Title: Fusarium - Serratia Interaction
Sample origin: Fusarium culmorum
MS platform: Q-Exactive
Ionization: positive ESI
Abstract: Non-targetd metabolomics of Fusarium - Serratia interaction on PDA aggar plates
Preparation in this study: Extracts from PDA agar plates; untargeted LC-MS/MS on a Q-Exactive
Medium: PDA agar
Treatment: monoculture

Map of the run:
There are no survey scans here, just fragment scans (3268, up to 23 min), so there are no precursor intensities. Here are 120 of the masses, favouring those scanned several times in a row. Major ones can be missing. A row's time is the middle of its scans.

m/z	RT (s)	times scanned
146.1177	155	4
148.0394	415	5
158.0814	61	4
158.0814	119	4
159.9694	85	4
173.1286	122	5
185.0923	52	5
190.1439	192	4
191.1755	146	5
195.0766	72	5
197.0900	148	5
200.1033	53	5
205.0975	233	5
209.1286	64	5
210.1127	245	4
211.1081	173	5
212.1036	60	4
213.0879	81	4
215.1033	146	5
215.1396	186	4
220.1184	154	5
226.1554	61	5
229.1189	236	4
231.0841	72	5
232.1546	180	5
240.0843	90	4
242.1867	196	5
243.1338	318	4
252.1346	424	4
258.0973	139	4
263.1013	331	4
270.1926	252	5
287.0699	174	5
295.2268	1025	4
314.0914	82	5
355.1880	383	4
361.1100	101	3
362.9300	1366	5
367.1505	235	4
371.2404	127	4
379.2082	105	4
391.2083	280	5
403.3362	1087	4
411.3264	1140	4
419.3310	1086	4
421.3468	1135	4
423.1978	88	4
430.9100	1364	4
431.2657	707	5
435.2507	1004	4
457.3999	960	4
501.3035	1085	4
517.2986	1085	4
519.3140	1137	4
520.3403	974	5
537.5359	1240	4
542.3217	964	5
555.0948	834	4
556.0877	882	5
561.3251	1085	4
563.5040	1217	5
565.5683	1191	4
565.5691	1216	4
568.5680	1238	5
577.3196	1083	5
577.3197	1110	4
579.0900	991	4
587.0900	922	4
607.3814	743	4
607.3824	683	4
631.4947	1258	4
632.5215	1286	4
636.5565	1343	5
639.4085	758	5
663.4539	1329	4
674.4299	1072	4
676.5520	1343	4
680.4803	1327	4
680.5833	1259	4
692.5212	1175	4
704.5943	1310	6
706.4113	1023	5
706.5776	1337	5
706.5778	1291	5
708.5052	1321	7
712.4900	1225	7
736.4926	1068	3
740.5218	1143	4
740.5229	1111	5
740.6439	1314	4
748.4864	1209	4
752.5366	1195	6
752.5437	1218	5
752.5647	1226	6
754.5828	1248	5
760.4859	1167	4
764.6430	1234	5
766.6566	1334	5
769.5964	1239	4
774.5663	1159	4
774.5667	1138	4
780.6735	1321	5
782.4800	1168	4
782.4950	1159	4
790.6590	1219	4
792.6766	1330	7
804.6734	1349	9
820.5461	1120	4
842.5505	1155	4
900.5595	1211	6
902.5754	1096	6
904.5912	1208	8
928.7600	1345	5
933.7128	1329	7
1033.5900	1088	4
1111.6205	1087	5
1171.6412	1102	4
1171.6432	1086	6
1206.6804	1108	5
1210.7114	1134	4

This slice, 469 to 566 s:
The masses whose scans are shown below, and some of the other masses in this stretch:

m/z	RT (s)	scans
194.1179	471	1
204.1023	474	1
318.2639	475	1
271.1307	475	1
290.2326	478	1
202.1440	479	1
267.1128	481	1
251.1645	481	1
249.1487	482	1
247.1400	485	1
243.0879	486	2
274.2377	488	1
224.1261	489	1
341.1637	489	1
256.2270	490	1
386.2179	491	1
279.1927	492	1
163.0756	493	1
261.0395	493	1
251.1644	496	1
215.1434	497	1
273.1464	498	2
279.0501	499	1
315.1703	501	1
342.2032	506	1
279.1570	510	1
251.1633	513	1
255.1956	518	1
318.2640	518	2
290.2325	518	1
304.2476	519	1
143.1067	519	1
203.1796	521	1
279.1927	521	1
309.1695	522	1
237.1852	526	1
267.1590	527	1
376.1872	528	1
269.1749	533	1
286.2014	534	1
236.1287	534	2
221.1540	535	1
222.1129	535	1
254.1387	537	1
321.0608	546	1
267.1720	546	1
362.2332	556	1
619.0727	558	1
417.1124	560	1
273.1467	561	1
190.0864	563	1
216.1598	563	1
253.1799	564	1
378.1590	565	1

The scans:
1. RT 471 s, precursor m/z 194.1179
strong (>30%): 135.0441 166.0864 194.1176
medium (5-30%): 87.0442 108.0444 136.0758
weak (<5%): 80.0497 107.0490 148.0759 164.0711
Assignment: Likely formula C11H15NO2 ([M+H]+, ion C11H16NO2+).
Possible structures (probability): isoproterenol, CC(C)NCC(O)c1ccc(O)c(O)c1 as [M+H-H2O]+, p=0.05; 2-phenyl-2-(propylamino)acetic acid, CCCNC(C(=O)O)c1ccccc1 as [M+H]+, p=0.05; 2-phenyl-2-(propan-2-ylamino)acetic acid, CC(C)NC(C(=O)O)c1ccccc1 as [M+H]+, p=0.03; none of these, p=0.87
Peaks: 80.0497 C5H6N+; 87.0442 C4H7O2+; 107.0490 C7H7O+ (C4H9NO lost); 108.0444 C6H6NO+ (C5H10O lost); 135.0441 C8H7O2+ (C3H9N lost); 136.0758 C8H10NO+ (C3H6O lost); 148.0759 C9H10NO+ (C2H6O lost); 164.0711 C9H10NO2+ (C2H6 lost); 166.0864 C9H12NO2+ (C2H4 lost); 194.1176 C11H16NO2+ (precursor)

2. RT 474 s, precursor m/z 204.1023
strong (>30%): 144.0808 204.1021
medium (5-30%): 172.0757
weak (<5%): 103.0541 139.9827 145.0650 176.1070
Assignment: Ion formula C12H14NO2+; adduct and structure open.
Peaks: 144.0808 C10H10N+ (C2H4O2 lost); 172.0757 C11H10NO+ (CH4O lost); 176.1070 C11H14NO+ (CO lost); 204.1021 C12H14NO2+ (precursor)

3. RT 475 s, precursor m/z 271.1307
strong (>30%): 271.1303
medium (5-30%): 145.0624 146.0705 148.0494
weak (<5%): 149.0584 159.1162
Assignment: Likely formula C15H20O3 ([M+Na]+, ion C15H20NaO3+).
Peaks: 145.0624 C8H10NaO+; 159.1162 C12H15+; 271.1303 C15H20NaO3+ (precursor)

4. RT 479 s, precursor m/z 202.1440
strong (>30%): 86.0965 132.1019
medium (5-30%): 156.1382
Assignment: Likely formula C10H19NO3 ([M+H]+, ion C10H20NO3+).
Peaks: 86.0965 C5H12N+; 132.1019 C6H14NO2+ (C4H6O lost); 156.1382 C9H18NO+ (CH2O2 lost)

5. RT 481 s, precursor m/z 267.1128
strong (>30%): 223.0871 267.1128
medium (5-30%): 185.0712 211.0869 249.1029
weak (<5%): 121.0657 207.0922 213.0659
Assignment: Likely formula C16H14N2O2 ([M+H]+, ion C16H15N2O2+).
Possible structures for C16H14N2O2 [M+H]+ (probability): O=CCCCC(=O)c1nccc2c1[nH]c1ccccc12 (in silico), p=0.11; CC(=O)CCC(=O)c1nccc2c1[nH]c1ccccc12 (in silico), p=0.05; none of these, p=0.84
Peaks: 185.0712 C11H9N2O+ (C5H6O lost); 211.0869 C13H11N2O+ (C3H4O lost); 213.0659 C12H9N2O2+ (C4H6 lost); 223.0871 C14H11N2O+ (C2H4O lost); 249.1029 C16H13N2O+ (H2O lost); 267.1128 C16H15N2O2+ (precursor)

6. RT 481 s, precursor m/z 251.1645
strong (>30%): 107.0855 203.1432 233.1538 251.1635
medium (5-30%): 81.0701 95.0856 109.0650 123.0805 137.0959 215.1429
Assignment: Likely formula C15H22O3 ([M+H]+, ion C15H23O3+).
Peaks: 81.0701 C6H9+; 95.0856 C7H11+; 107.0855 C8H11+; 109.0650 C7H9O+; 123.0805 C8H11O+; 137.0959 C9H13O+; 203.1432 C14H19O+ (CH4O2 lost); 215.1429 C15H19O+ (2 H2O lost); 233.1538 C15H21O2+ (H2O lost); 251.1635 C15H23O3+ (precursor)

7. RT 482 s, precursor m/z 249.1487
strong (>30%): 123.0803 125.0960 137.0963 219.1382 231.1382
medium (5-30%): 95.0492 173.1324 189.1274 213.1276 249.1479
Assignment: Ion formula C15H21O3+; adduct and structure open.
Peaks: 95.0492 C6H7O+; 123.0803 C8H11O+; 125.0960 C8H13O+; 137.0963 C9H13O+; 173.1324 C13H17+ (C2H4O3 lost); 189.1274 C13H17O+ (C2H4O2 lost); 213.1276 C15H17O+ (2 H2O lost); 219.1382 C14H19O2+ (CH2O lost); 231.1382 C15H19O2+ (H2O lost); 249.1479 C15H21O3+ (precursor)

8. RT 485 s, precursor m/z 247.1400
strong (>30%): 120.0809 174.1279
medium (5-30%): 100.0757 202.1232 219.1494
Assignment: By mass alone: 174.1279 C12H16N+, 120.0809 C8H10N+, 100.0757 C5H10NO+. Often a marker: 120.0809 (phenylalanine immonium); isomers are possible.

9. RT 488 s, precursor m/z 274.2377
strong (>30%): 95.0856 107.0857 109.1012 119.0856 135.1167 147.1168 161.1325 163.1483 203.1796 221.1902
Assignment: Likely formula C15H28O3 ([M+NH4]+, ion C15H32NO3+).
Peaks: 95.0856 C7H11+; 107.0857 C8H11+; 109.1012 C8H13+; 119.0856 C9H11+; 135.1167 C10H15+; 147.1168 C11H15+; 161.1325 C12H17+; 163.1483 C12H19+; 203.1796 C15H23+; 221.1902 C15H25O+ (2 H2O + NH3 lost)

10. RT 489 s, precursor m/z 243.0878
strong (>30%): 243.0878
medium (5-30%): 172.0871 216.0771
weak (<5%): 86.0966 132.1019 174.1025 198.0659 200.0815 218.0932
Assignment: [M+H]+ of C12H10N4O2: lumichrome, Cc1cc2nc3[nH]c(=O)[nH]c(=O)c3nc2cc1C. Class: Pteridines and derivatives.
Possible structures for C12H10N4O2 [M+H]+ (probability): lumichrome, Cc1cc2nc3[nH]c(=O)[nH]c(=O)c3nc2cc1C, p=0.94; none of these, p=0.06
Peaks: 172.0871 C10H10N3+ (C2HNO2 lost); 198.0659 C11H8N3O+ (CH3NO lost); 200.0815 C11H10N3O+ (HNCO lost); 216.0771 C11H10N3O2+ (HCN lost); 243.0878 C12H11N4O2+ (precursor)

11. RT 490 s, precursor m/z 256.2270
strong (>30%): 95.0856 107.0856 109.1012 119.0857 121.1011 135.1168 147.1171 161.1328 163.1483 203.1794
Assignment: Likely formula C15H26O2 ([M+NH4]+, ion C15H30NO2+).
Peaks: 95.0856 C7H11+; 107.0856 C8H11+; 109.1012 C8H13+; 119.0857 C9H11+; 121.1011 C9H13+; 135.1168 C10H15+; 161.1328 C12H17+; 163.1483 C12H19+; 203.1794 C15H23+ (2 H2O + NH3 lost)

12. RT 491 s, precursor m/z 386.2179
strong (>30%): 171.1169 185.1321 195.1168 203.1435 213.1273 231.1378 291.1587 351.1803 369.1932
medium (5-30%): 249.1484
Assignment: Likely formula C19H28O7 ([M+NH4]+, ion C19H32NO7+). Class: Prenol lipids.
Peaks: 171.1169 C13H15+; 185.1321 C14H17+; 195.1168 C15H15+; 203.1435 C14H19O+; 249.1484 C15H21O3+; 291.1587 C17H23O4+; 351.1803 C19H27O6+ (H2O + NH3 lost)

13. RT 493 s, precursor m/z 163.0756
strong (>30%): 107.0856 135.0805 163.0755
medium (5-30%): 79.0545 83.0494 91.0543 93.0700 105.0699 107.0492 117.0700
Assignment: Ion formula C10H11O2+; adduct and structure open.
Peaks: 79.0545 C6H7+ (C4H4O2 lost); 83.0494 C5H7O+ (C5H4O lost); 91.0543 C7H7+ (C3H4O2 lost); 93.0700 C7H9+ (C3H2O2 lost); 105.0699 C8H9+ (C2H2O2 lost); 107.0492 C7H7O+ (C3H4O lost); 107.0856 C8H11+ (C2O2 lost); 117.0700 C9H9+ (CH2O2 lost); 135.0805 C9H11O+ (CO lost); 163.0755 C10H11O2+ (precursor)

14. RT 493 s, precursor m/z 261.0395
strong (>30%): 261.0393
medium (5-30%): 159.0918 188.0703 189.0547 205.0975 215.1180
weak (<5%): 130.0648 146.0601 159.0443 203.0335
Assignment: Not annotated.

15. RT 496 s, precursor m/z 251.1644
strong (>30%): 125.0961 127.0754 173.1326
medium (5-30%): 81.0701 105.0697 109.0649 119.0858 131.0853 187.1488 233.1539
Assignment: Likely formula C15H22O3 ([M+H]+, ion C15H23O3+).
Peaks: 81.0701 C6H9+; 105.0697 C8H9+; 109.0649 C7H9O+; 119.0858 C9H11+; 125.0961 C8H13O+; 127.0754 C7H11O2+; 131.0853 C10H11+; 173.1326 C13H17+ (C2H6O3 lost); 187.1488 C14H19+ (CH2O2 + H2O lost); 233.1539 C15H21O2+ (H2O lost)

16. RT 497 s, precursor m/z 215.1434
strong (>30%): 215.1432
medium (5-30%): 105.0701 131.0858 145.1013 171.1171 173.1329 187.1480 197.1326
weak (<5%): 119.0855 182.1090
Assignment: Ion formula C15H19O+; adduct and structure open.
Peaks: 105.0701 C8H9+; 119.0855 C9H11+ (C6H8O lost); 131.0858 C10H11+ (C5H8O lost); 145.1013 C11H13+ (C4H6O lost); 171.1171 C13H15+ (C2H4O lost); 173.1329 C13H17+ (C2H2O lost); 182.1090 C14H14+•; 187.1480 C14H19+ (CO lost); 197.1326 C15H17+ (H2O lost); 215.1432 C15H19O+ (precursor)

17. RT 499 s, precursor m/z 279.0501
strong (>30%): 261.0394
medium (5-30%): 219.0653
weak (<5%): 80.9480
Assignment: Tentative composition C13H11O7+.
Peaks: 261.0394 C13H9O6+ (H2O lost)

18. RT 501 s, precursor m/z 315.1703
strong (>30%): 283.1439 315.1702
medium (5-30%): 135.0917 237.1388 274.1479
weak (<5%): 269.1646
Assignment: Likely formula C18H22N2O3 ([M+H]+, ion C18H23N2O3+).
Peaks: 135.0917 C8H11N2+; 237.1388 C16H17N2+ (C2H6O3 lost); 269.1646 C17H21N2O+ (CH2O2 lost); 283.1439 C17H19N2O2+ (CH4O lost); 315.1702 C18H23N2O3+ (precursor)

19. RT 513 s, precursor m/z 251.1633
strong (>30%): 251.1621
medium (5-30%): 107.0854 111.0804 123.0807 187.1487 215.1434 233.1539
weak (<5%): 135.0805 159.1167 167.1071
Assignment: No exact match. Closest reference: 8a-methyl-3,5-dimethylidene-dodecahydronaphtho[2,3-b]furan-2-one, C=C1C(=O)OC2CC3(C)CCCC(=C)C3CC12 ([M+H]+ 233.1536), shifted by +18.0106 (+H2O). That gives C15H23O3+. The formula is firmer than the structure.
Peaks: 107.0854 C8H11+; 111.0804 C7H11O+; 123.0807 C8H11O+; 135.0805 C9H11O+; 159.1167 C12H15+ (C3H8O3 lost); 187.1487 C14H19+ (CH2O2 + H2O lost); 215.1434 C15H19O+ (2 H2O lost); 233.1539 C15H21O2+ (H2O lost); 251.1621 C15H23O3+ (precursor)

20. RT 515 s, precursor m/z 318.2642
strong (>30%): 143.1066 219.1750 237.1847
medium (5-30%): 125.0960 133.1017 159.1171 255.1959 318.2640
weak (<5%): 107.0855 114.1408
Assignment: Tentative composition C17H36NO4+.
Peaks: 107.0855 C8H11+; 125.0960 C8H13O+; 133.1017 C10H13+; 143.1066 C8H15O2+; 159.1171 C12H15+; 219.1750 C15H23O+; 237.1847 C15H25O2+; 255.1959 C15H27O3+; 318.2640 C17H36NO4+ (precursor)

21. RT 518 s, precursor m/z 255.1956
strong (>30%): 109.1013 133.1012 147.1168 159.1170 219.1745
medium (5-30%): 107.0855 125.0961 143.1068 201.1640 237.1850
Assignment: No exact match. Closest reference: 1-methyl-4-(6-methylhept-5-en-2-yl)-2,3-dioxabicyclo[2.2.2]oct-5-ene, CC(C)=CCCC(C)C12C=CC(C)(CC1)OO2 ([M+H]+ 237.1849), shifted by +18.0106 (+H2O). That gives C15H27O3+. The link is tentative.
Peaks: 107.0855 C8H11+; 109.1013 C8H13+; 125.0961 C8H13O+; 133.1012 C10H13+; 143.1068 C8H15O2+; 159.1170 C12H15+; 201.1640 C15H21+ (3 H2O lost); 219.1745 C15H23O+ (2 H2O lost); 237.1850 C15H25O2+ (H2O lost)

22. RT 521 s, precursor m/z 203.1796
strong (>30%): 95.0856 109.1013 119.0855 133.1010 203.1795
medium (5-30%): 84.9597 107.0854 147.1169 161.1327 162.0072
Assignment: Ion formula C15H23+; adduct and structure open.
Peaks: 95.0856 C7H11+; 107.0854 C8H11+ (C7H12 lost); 109.1013 C8H13+ (C7H10 lost); 119.0855 C9H11+ (C6H12 lost); 133.1010 C10H13+ (C5H10 lost); 147.1169 C11H15+ (C4H8 lost); 161.1327 C12H17+ (C3H6 lost); 203.1795 C15H23+ (precursor)

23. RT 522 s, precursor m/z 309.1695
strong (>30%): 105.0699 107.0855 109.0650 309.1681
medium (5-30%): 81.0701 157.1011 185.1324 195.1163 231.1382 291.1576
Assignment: Likely formula C17H24O5 ([M+H]+, ion C17H25O5+). Class: Prenol lipids.
Peaks: 81.0701 C6H9+; 105.0699 C8H9+; 107.0855 C8H11+; 109.0650 C7H9O+; 157.1011 C12H13+; 185.1324 C14H17+; 195.1163 C15H15+; 231.1382 C15H19O2+ (C2H6O3 lost); 309.1681 C17H25O5+ (precursor)

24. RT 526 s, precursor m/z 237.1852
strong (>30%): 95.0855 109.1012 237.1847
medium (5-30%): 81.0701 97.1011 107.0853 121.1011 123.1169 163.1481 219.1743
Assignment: Ion formula C15H25O2+; adduct and structure open.
Peaks: 81.0701 C6H9+; 95.0855 C7H11+; 97.1011 C7H13+; 107.0853 C8H11+; 109.1012 C8H13+; 121.1011 C9H13+; 123.1169 C9H15+; 163.1481 C12H19+ (C3H6O2 lost); 219.1743 C15H23O+ (H2O lost); 237.1847 C15H25O2+ (precursor)

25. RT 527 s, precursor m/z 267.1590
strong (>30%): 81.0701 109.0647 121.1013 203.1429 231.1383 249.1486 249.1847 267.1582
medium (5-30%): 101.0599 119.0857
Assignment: Ion formula C15H23O4+; adduct and structure open.
Peaks: 81.0701 C6H9+; 101.0599 C5H9O2+; 109.0647 C7H9O+; 119.0857 C9H11+; 121.1013 C9H13+; 203.1429 C14H19O+ (CH2O2 + H2O lost); 231.1383 C15H19O2+ (2 H2O lost); 249.1486 C15H21O3+ (H2O lost); 267.1582 C15H23O4+ (precursor)

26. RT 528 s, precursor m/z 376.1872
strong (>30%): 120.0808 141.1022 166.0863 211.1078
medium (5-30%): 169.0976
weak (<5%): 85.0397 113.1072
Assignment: Likely formula C19H25N3O5 ([M+H]+, ion C19H26N3O5+). Class: Carboxylic acids and derivatives.
Possible structures for C19H25N3O5 [M+H]+ (probability): CC(C)CC1NC(=O)C(CC(=O)NC(Cc2ccccc2)C(=O)O)NC1=O (in silico), p=0.22; none of these, p=0.78
Peaks: 120.0808 C8H10N+; 141.1022 C7H13N2O+; 166.0863 C9H12NO2+; 169.0976 C8H13N2O2+; 211.1078 C10H15N2O3+

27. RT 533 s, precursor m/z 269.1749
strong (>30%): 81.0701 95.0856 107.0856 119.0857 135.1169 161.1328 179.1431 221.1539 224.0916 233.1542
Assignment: Ion formula C15H25O4+; adduct and structure open.
Peaks: 81.0701 C6H9+; 95.0856 C7H11+; 107.0856 C8H11+; 119.0857 C9H11+; 135.1169 C10H15+; 161.1328 C12H17+; 179.1431 C12H19O+ (C3H6O3 lost); 221.1539 C14H21O2+ (CH4O2 lost); 233.1542 C15H21O2+ (2 H2O lost)

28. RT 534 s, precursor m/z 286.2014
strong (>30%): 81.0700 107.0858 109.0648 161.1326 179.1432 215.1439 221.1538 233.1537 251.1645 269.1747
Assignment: Likely formula C15H24O4 ([M+NH4]+, ion C15H28NO4+).
Peaks: 81.0700 C6H9+; 107.0858 C8H11+; 109.0648 C7H9O+; 161.1326 C12H17+; 179.1432 C12H19O+; 215.1439 C15H19O+; 221.1538 C14H21O2+; 233.1537 C15H21O2+ (2 H2O + NH3 lost); 251.1645 C15H23O3+ (H2O + NH3 lost); 269.1747 C15H25O4+ (NH3 lost)

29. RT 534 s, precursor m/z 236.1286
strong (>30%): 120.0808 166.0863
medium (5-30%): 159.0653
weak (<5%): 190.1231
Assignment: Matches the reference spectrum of Phe-C4:0. Formula C13H17NO3, ion [M+H]+, structure CCCC(=O)NC(Cc1ccccc1)C(=O)O.
Peaks: 120.0808 C8H10N+ phenylalanine immonium; 166.0863 C9H12NO2+ (C4H6O lost); 190.1231 C12H16NO+ (CH2O2 lost)

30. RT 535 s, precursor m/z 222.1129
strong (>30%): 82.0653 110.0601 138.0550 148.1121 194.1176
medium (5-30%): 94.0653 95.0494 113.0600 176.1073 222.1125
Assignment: Likely formula C12H15NO3 ([M+H]+, ion C12H16NO3+).
Possible structures for C12H15NO3 [M+H]+ (probability): CCC(C)C1C(=O)OCc2ccc(C=O)n21, p=0.29; Cc1ccc(C=O)n1C1C(=O)OC(C)C1C (in silico), p=0.03; none of these, p=0.68
Peaks: 82.0653 C5H8N+; 94.0653 C6H8N+; 95.0494 C6H7O+; 110.0601 C6H8NO+; 113.0600 C6H9O2+; 138.0550 C7H8NO2+ (C5H8O lost); 148.1121 C10H14N+ (C2H2O3 lost); 176.1073 C11H14NO+ (CH2O2 lost); 194.1176 C11H16NO2+ (CO lost); 222.1125 C12H16NO3+ (precursor)

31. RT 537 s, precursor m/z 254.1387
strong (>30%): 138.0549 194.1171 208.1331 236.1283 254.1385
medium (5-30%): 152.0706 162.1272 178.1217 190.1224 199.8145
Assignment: Likely formula C13H19NO4 ([M+H]+, ion C13H20NO4+).
Peaks: 138.0549 C7H8NO2+; 152.0706 C8H10NO2+; 162.1272 C11H16N+ (C2H4O4 lost); 190.1224 C12H16NO+ (CH2O2 + H2O lost); 194.1171 C11H16NO2+ (C2H4O2 lost); 208.1331 C12H18NO2+ (CH2O2 lost); 236.1283 C13H18NO3+ (H2O lost); 254.1385 C13H20NO4+ (precursor)

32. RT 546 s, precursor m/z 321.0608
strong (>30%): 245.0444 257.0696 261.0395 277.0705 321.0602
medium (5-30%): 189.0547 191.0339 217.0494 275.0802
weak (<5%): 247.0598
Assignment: Tentative composition C15H13O8+.
Peaks: 189.0547 C11H9O3+; 191.0339 C10H7O4+; 217.0494 C12H9O4+; 245.0444 C13H9O5+ (C2H4O3 lost); 261.0395 C13H9O6+ (C2H4O2 lost); 277.0705 C14H13O6+ (CO2 lost); 321.0602 C15H13O8+ (precursor)

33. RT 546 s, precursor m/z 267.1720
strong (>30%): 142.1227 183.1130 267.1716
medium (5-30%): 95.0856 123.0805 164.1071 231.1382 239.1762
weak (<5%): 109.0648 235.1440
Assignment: Tentative composition C14H23N2O3+. This spectrum alone may not be enough to confirm it.
Peaks: 95.0856 C7H11+; 109.0648 C7H9O+; 123.0805 C8H11O+; 142.1227 C8H16NO+; 164.1071 C10H14NO+; 183.1130 C9H15N2O2+ (C5H8O lost); 235.1440 C13H19N2O2+ (CH4O lost); 239.1762 C13H23N2O2+ (CO lost); 267.1716 C14H23N2O3+ (precursor)

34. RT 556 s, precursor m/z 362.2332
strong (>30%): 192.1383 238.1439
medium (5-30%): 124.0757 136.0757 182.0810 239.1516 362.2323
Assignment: Tentative composition C21H32NO4+.
Peaks: 124.0757 C7H10NO+; 136.0757 C8H10NO+; 182.0810 C9H12NO3+; 192.1383 C12H18NO+; 238.1439 C13H20NO3+; 239.1516 C13H21NO3+•; 362.2323 C21H32NO4+ (precursor)

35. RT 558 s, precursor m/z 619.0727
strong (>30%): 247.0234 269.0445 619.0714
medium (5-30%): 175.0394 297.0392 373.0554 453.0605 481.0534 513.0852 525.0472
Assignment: Formula only (level 4): C21H24ClFO18, [M+H]+.
Peaks: 247.0234 C12H7O6+; 481.0534 C18H19ClFO12+; 513.0852 C21H21O15+; 525.0472 C15H22ClO18+ (C6H3F lost); 619.0714 C21H25ClFO18+ (precursor)

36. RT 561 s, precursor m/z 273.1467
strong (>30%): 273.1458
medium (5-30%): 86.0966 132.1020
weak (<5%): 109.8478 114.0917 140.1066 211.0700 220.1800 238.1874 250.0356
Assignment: By mass alone: 114.0917 C6H12NO+, 86.0966 C5H12N+. Often a marker: 86.0966 (leucine or isoleucine immonium); isomers are possible.

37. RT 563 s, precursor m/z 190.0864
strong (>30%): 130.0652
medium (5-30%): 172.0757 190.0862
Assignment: Likely formula C11H11NO2 ([M+H]+, ion C11H12NO2+).
Possible structures for C11H11NO2 [M+H]+ (probability): Indole-3-propionic acid, O=C(O)CCc1c[nH]c2ccccc12, p=0.47; none of these, p=0.53
Peaks: 130.0652 C9H8N+ (C2H4O2 lost); 172.0757 C11H10NO+ (H2O lost); 190.0862 C11H12NO2+ (precursor)

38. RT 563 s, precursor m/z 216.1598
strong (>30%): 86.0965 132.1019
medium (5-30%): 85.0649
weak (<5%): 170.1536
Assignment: Likely formula C11H21NO3 ([M+H]+, ion C11H22NO3+). Class: Carboxylic acids and derivatives.
Possible structures for C11H21NO3 [M+H]+ (probability): 4-methyl-2-(3-methylbutanoylamino)pentanoic acid, CC(C)CC(=O)NC(CC(C)C)C(=O)O (in silico), p=0.05; 4-methyl-2-(2-methylbutanoylamino)pentanoic acid, CCC(C)C(=O)NC(CC(C)C)C(=O)O, p=0.05; none of these, p=0.90
Peaks: 85.0649 C5H9O+; 86.0965 C5H12N+; 132.1019 C6H14NO2+ (C5H8O lost); 170.1536 C10H20NO+ (CH2O2 lost)

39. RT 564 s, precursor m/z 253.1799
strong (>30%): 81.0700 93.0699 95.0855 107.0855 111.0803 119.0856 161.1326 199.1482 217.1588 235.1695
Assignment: Ion formula C15H25O3+; adduct and structure open.
Peaks: 81.0700 C6H9+; 93.0699 C7H9+; 95.0855 C7H11+; 107.0855 C8H11+; 111.0803 C7H11O+; 119.0856 C9H11+; 161.1326 C12H17+ (C3H8O3 lost); 199.1482 C15H19+ (3 H2O lost); 217.1588 C15H21O+ (2 H2O lost); 235.1695 C15H23O2+ (H2O lost)

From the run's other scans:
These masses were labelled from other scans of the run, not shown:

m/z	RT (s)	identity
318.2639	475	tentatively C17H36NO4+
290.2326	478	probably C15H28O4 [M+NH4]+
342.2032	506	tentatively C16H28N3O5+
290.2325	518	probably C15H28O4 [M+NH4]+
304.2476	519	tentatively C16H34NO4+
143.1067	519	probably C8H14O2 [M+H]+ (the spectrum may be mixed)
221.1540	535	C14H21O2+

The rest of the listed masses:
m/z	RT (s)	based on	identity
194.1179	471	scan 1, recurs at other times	probably C11H15NO2 [M+H]+ (perhaps background, or a peak's tail)
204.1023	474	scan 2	C12H14NO2+
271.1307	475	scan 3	probably C15H20O3 [M+Na]+
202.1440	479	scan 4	probably C10H19NO3 [M+H]+
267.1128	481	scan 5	probably C16H14N2O2 [M+H]+
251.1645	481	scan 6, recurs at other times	probably C15H22O3 [M+H]+ (perhaps background, or a peak's tail)
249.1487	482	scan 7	C15H21O3+
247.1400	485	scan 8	unlabelled
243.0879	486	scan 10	lumichrome, C12H10N4O2 [M+H]+
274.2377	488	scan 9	probably C15H28O3 [M+NH4]+
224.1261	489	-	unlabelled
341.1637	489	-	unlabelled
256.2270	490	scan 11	probably C15H26O2 [M+NH4]+
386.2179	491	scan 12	probably C19H28O7 [M+NH4]+
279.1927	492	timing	probably [M+Na]+ of the molecule that gives 274.2377 (C15H28O3)
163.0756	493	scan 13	C10H11O2+
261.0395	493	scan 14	unlabelled
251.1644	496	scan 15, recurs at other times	probably C15H22O3 [M+H]+ (perhaps background, or a peak's tail)
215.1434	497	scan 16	C15H19O+
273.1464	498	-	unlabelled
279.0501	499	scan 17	tentatively C13H11O7+
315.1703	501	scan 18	probably C18H22N2O3 [M+H]+
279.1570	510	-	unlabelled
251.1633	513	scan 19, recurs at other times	C15H23O3+ (perhaps background, or a peak's tail)
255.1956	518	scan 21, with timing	probably [M+H-H2O]+ of the molecule that gives 290.2325 (C15H28O4)
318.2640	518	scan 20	tentatively C17H36NO4+
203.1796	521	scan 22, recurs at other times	C15H23+ (perhaps background, or a peak's tail)
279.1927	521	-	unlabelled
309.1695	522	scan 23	probably C17H24O5 [M+H]+
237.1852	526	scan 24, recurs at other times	C15H25O2+ (perhaps background, or a peak's tail)
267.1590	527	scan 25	C15H23O4+
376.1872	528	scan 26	probably C19H25N3O5 [M+H]+
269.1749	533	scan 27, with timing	probably [M+H]+ of the molecule that gives 286.2014 (C15H24O4)
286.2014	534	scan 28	probably C15H24O4 [M+NH4]+
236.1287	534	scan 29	putatively Phe-C4:0, C13H17NO3 [M+H]+
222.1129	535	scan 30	probably C12H15NO3 [M+H]+
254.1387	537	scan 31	probably C13H19NO4 [M+H]+
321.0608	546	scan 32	tentatively C15H13O8+
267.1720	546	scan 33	tentatively C14H23N2O3+
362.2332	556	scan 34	tentatively C21H32NO4+
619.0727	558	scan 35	probably C21H24ClFO18 [M+H]+
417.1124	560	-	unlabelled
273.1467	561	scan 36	unlabelled
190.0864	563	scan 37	probably C11H11NO2 [M+H]+
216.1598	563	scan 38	probably C11H21NO3 [M+H]+
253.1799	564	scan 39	C15H25O3+
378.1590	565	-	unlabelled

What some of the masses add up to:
- At 488 s, 2 masses probably come from one molecule, C15H28O3: 274.2377 [M+NH4]+ and 279.1927 [M+Na]+.
- At 518 s, 2 masses probably come from one molecule, C15H28O4: 290.2325 [M+NH4]+ and 255.1956 [M+H-H2O]+.
- At 534 s, 2 masses probably come from one molecule, C15H24O4: 286.2014 [M+NH4]+ and 269.1749 [M+H]+.